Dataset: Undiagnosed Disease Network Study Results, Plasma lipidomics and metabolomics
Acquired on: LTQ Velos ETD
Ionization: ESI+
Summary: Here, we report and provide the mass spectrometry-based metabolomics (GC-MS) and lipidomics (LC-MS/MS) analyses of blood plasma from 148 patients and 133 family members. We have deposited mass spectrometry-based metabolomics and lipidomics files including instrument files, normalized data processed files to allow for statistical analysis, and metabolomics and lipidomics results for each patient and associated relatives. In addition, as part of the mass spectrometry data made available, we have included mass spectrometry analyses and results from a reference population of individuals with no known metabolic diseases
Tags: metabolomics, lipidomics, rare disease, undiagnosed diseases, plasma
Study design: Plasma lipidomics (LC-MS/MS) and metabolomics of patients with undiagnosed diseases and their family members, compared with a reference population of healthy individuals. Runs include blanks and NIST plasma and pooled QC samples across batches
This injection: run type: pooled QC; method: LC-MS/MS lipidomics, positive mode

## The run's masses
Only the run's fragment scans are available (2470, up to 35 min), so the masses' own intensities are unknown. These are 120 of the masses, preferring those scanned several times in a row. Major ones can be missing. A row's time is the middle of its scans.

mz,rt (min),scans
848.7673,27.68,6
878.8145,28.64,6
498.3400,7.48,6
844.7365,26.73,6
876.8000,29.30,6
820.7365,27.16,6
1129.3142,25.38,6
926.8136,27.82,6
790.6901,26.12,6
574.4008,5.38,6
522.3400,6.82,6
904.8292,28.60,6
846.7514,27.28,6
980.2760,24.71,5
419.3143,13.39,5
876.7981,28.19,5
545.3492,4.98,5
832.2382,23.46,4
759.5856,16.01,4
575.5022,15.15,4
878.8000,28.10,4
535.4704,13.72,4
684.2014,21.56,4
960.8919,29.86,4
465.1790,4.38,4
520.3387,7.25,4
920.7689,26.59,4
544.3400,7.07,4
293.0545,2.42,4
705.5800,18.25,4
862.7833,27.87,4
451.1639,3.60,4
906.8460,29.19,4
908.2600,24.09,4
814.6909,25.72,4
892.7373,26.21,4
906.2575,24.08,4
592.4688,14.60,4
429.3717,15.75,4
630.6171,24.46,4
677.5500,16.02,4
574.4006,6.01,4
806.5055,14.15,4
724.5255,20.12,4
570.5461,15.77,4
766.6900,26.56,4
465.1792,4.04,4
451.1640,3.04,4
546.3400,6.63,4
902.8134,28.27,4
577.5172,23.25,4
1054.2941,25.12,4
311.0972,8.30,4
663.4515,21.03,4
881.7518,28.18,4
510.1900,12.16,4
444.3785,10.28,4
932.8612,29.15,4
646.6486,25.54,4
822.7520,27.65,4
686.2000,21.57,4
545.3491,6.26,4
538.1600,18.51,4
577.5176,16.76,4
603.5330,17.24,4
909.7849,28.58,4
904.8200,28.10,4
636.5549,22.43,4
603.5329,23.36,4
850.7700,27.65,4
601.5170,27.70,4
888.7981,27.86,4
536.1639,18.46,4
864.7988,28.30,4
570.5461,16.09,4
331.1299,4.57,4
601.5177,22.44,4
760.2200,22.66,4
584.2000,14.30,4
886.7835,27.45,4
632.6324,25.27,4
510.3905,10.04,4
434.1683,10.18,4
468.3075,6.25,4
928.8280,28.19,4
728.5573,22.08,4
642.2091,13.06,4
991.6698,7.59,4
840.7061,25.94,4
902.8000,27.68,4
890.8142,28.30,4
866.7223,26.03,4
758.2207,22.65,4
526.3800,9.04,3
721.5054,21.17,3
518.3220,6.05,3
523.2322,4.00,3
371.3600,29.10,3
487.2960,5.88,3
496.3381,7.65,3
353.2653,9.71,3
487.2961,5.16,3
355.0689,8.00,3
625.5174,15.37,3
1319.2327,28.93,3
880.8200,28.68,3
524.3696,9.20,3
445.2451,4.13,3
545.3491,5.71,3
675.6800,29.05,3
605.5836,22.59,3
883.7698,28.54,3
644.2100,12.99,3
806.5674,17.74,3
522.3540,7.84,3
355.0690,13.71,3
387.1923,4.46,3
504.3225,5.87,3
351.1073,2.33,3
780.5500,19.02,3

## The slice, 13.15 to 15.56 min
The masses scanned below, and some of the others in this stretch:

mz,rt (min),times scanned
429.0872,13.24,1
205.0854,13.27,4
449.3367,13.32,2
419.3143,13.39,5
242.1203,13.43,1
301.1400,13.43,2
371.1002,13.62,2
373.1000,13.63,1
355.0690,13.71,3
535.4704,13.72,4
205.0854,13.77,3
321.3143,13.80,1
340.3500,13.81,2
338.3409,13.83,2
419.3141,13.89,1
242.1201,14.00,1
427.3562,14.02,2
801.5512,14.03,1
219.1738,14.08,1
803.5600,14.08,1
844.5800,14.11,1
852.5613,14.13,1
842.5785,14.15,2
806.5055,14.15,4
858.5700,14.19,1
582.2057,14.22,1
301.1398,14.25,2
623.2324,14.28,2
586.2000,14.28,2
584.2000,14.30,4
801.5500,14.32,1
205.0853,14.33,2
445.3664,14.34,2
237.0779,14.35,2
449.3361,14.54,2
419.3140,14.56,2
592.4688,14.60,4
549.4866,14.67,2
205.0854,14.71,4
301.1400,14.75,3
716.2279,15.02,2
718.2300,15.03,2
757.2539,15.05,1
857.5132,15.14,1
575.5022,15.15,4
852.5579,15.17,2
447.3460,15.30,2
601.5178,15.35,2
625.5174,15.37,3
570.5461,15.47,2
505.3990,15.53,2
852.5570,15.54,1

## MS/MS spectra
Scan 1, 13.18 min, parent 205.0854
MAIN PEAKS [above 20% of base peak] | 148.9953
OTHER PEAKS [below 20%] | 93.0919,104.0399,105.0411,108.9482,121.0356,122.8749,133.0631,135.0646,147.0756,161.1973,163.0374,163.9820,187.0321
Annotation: Best ion formula, uncertain: C12H13O3+. A better scan would help confirm this. Much of the strong signal is not assigned to this ion.

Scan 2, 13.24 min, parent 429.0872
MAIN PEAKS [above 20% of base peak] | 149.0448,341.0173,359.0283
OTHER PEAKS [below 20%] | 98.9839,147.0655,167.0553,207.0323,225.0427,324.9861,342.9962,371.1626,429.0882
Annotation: Likely siloxane background ion. Confidence 0.95.

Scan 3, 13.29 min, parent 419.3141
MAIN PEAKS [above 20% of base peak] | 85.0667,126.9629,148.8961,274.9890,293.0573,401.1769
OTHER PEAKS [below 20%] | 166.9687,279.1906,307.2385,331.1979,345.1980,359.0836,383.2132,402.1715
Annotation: Ion formula C26H43O4+; adduct and structure open. A better scan would help confirm this. Much of the strong signal is not assigned to this ion.

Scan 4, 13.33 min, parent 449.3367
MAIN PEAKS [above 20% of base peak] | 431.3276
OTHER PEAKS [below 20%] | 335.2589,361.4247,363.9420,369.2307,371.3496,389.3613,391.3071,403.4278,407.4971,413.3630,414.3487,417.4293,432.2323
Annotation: Best ion formula, uncertain: C26H45N2O4+. Confidence 0.80.
Annotated peaks: 431.3276 = C26H43N2O3+ loss of H2O | 335.2589 = C21H35O3+

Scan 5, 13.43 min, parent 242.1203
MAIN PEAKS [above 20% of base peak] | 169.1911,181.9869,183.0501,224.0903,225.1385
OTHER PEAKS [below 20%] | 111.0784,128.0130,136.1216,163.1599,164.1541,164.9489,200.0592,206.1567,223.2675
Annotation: Best ion formula, uncertain: C12H20NO2S+. A better scan would help confirm this. Much of the strong signal is not assigned to this ion.

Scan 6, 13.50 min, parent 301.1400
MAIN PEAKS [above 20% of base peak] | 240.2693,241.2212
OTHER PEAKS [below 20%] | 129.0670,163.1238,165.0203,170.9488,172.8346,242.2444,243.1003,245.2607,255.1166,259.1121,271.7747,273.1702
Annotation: Ion formula C16H22NaO4+; adduct and structure open. Another ion of the same compound would help confirm this.

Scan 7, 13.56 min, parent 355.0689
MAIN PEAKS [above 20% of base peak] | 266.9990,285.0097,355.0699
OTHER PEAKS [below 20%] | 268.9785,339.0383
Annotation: Likely siloxane background ion. Confidence 0.95.

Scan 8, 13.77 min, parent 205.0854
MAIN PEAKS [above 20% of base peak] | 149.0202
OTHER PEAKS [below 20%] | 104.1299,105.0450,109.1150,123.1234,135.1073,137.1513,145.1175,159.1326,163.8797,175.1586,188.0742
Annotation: Best ion formula, uncertain: C12H13O3+. A better scan would help confirm this. Much of the strong signal is not assigned to this ion.

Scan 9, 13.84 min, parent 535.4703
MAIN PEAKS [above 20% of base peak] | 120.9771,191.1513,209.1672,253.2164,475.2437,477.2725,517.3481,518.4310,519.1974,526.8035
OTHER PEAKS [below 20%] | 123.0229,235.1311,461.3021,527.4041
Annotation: Ion formula C34H63O4+; adduct and structure open. A better scan would help confirm this. Much of the strong signal is not assigned to this ion.

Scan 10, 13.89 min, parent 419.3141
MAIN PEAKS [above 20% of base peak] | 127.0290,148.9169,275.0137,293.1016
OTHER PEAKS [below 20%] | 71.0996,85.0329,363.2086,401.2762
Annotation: Ion formula C26H43O4+; adduct and structure open. A better scan would help confirm this. Much of the strong signal is not assigned to this ion.

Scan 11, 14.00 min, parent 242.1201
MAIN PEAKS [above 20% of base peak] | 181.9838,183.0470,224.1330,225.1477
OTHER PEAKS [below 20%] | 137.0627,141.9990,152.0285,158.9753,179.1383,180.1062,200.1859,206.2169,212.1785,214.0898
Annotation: Best ion formula, uncertain: C12H20NO2S+. A better scan would help confirm this. Much of the strong signal is not assigned to this ion.

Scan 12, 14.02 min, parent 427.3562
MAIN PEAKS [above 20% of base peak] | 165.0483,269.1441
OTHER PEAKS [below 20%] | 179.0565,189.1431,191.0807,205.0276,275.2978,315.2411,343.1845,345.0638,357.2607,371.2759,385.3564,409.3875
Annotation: Ion formula C29H47O2+; adduct and structure open. A better scan would help confirm this. Much of the strong signal is not assigned to this ion.

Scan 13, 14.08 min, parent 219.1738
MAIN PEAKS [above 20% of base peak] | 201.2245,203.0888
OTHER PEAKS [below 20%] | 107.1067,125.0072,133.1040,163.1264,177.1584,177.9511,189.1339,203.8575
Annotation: Best ion formula, uncertain: C15H23O+. A better scan would help confirm this. Much of the strong signal is not assigned to this ion.

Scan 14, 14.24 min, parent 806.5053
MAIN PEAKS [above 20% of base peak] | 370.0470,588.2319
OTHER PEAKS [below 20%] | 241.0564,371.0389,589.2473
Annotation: Best ion formula, uncertain: C48H69N3NaO6+. A better scan would help confirm this. Much of the strong signal is not assigned to this ion.

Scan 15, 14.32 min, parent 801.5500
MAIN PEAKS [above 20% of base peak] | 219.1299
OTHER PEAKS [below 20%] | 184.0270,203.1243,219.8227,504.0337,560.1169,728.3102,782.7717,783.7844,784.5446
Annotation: Best ion formula, uncertain: C48H73N4O6+. A better scan would help confirm this. Much of the strong signal is not assigned to this ion.

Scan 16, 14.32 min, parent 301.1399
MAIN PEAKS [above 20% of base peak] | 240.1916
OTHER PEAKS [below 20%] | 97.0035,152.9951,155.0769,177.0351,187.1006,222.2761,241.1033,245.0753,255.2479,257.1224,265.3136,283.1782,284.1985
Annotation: Best ion formula, uncertain: C16H22NaO4+. A better scan would help confirm this.

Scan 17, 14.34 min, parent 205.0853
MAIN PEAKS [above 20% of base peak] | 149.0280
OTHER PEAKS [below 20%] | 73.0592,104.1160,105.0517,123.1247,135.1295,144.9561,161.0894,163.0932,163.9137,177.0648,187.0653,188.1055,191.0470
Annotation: Best ion formula, uncertain: C12H13O3+. A better scan would help confirm this. Much of the strong signal is not assigned to this ion.

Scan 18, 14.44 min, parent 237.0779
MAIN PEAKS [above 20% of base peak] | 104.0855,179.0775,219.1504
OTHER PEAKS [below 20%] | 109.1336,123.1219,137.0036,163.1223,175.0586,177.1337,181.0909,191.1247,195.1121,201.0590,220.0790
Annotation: No confident formula. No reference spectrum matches.

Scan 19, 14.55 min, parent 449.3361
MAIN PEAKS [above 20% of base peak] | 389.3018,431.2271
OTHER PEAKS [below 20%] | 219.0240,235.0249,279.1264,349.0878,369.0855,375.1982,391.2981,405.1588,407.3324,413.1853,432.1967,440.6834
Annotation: Best ion formula, uncertain: C26H45N2O4+. A better scan would help confirm this. Much of the strong signal is not assigned to this ion.

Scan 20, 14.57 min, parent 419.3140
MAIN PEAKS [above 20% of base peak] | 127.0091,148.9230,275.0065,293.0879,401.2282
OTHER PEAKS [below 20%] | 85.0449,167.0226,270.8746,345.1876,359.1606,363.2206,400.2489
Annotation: Ion formula C26H43O4+; adduct and structure open. A better scan would help confirm this. Much of the strong signal is not assigned to this ion.

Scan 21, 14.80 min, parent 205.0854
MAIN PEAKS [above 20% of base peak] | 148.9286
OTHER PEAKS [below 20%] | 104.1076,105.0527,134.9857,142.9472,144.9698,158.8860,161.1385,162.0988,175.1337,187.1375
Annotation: Best ion formula, uncertain: C12H13O3+. A better scan would help confirm this. Much of the strong signal is not assigned to this ion.

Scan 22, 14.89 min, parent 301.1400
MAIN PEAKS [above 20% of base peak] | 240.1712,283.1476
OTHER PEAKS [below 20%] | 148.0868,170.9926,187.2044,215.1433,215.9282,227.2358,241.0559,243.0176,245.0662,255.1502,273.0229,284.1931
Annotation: Ion formula C16H22NaO4+; adduct and structure open. Another ion of the same compound would help confirm this.

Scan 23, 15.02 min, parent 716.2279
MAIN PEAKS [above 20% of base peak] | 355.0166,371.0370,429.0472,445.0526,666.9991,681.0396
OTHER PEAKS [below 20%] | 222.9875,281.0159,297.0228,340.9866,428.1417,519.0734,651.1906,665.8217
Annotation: Likely siloxane background ion. A better scan would help confirm this. Confidence 0.93.

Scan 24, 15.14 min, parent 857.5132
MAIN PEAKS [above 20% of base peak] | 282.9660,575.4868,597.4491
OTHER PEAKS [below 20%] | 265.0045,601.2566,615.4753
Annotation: Ion formula C43H79NaO13P+; adduct and structure open. Confidence 0.97. Class: Glycerophospholipids. A better scan would help confirm this.
Annotated peaks: 575.4868 = C33H67O7+

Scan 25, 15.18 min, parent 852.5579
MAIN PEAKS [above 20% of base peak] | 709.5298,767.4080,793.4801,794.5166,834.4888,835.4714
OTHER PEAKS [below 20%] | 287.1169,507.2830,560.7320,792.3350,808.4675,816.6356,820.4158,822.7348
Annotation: Best ion formula, uncertain: C43H83NO13P+. Another ion of the same compound would help confirm this.

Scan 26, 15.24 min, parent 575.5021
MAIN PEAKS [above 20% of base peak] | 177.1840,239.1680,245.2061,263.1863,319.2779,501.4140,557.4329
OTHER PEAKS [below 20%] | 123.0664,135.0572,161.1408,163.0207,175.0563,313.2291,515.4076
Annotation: Best ion formula, uncertain: C37H67O4+. A better scan would help confirm this. Much of the strong signal is not assigned to this ion.

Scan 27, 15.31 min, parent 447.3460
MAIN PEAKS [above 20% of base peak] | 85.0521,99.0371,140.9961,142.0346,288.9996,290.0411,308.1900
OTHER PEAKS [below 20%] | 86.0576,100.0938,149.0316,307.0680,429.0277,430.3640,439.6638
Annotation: Best ion formula, uncertain: C28H47O4+. A better scan would help confirm this. Much of the strong signal is not assigned to this ion.

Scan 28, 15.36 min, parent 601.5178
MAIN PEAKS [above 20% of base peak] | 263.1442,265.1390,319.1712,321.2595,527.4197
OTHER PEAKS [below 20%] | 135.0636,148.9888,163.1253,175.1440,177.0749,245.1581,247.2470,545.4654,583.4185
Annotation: Best ion formula, uncertain: C39H69O4+. A better scan would help confirm this.

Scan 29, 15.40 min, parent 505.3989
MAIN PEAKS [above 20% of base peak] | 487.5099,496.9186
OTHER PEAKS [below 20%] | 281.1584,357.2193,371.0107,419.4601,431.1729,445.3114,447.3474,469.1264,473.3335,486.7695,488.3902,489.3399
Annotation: Best ion formula, uncertain: C30H53N2O4+. A better scan would help confirm this. Much of the strong signal is not assigned to this ion.

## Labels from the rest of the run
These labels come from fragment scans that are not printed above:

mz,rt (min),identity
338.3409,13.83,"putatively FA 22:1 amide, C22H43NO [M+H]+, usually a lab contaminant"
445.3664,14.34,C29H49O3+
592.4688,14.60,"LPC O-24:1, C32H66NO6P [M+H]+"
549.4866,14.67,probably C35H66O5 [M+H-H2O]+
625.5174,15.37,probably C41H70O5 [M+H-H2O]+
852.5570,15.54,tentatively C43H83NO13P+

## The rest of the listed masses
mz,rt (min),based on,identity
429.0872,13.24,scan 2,probably a siloxane background ion
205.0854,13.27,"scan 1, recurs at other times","tentatively C12H13O3+ (the spectrum may be mixed) (perhaps background, or a peak's tail)"
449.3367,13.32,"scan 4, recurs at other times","tentatively C26H45N2O4+ (perhaps background, or a peak's tail)"
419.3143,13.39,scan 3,probably C26H43O4+ (the spectrum may be mixed)
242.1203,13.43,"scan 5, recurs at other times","tentatively C12H20NO2S+ (the spectrum may be mixed) (perhaps background, or a peak's tail)"
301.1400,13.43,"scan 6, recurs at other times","probably C16H22NaO4+ (perhaps background, or a peak's tail)"
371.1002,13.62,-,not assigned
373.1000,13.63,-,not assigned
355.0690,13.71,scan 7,probably a siloxane background ion
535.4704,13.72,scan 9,probably C34H63O4+ (the spectrum may be mixed)
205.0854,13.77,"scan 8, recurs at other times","tentatively C12H13O3+ (the spectrum may be mixed) (perhaps background, or a peak's tail)"
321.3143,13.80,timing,"probably [M+H-NH3]+ of the molecule that gives 338.3409 (putatively FA 22:1 amide), usually a lab contaminant"
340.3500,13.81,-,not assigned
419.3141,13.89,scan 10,probably C26H43O4+ (the spectrum may be mixed)
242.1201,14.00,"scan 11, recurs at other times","tentatively C12H20NO2S+ (the spectrum may be mixed) (perhaps background, or a peak's tail)"
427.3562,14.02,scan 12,probably C29H47O2+ (the spectrum may be mixed)
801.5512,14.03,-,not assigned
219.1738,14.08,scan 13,tentatively C15H23O+ (the spectrum may be mixed)
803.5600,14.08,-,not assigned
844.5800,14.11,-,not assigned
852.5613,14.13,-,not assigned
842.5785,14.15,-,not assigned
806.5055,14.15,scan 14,tentatively C48H69N3NaO6+ (the spectrum may be mixed)
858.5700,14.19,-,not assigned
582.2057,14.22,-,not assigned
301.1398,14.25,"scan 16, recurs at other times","tentatively C16H22NaO4+ (perhaps background, or a peak's tail)"
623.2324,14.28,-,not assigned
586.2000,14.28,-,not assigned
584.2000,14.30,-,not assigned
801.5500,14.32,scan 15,tentatively C48H73N4O6+ (the spectrum may be mixed)
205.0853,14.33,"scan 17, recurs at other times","tentatively C12H13O3+ (the spectrum may be mixed) (perhaps background, or a peak's tail)"
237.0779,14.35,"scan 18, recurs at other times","not assigned (perhaps background, or a peak's tail)"
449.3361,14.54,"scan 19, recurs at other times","tentatively C26H45N2O4+ (the spectrum may be mixed) (perhaps background, or a peak's tail)"
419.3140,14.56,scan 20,probably C26H43O4+ (the spectrum may be mixed)
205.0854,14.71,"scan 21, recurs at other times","tentatively C12H13O3+ (the spectrum may be mixed) (perhaps background, or a peak's tail)"
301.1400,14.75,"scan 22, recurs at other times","probably C16H22NaO4+ (perhaps background, or a peak's tail)"
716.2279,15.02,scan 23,probably a siloxane background ion
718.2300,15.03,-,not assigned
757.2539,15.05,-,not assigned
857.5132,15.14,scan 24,probably C43H79NaO13P+
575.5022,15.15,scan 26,tentatively C37H67O4+ (the spectrum may be mixed)
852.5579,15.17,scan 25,tentatively C43H83NO13P+
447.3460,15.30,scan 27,tentatively C28H47O4+ (the spectrum may be mixed)
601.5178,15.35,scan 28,tentatively C39H69O4+
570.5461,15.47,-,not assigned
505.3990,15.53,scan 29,tentatively C30H53N2O4+ (the spectrum may be mixed)

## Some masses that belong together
- At 13.83 min, 2 masses probably come from one molecule, putatively FA 22:1 amide (C22H43NO), usually a lab contaminant: 338.3409 [M+H]+ and 321.3143 [M+H-NH3]+.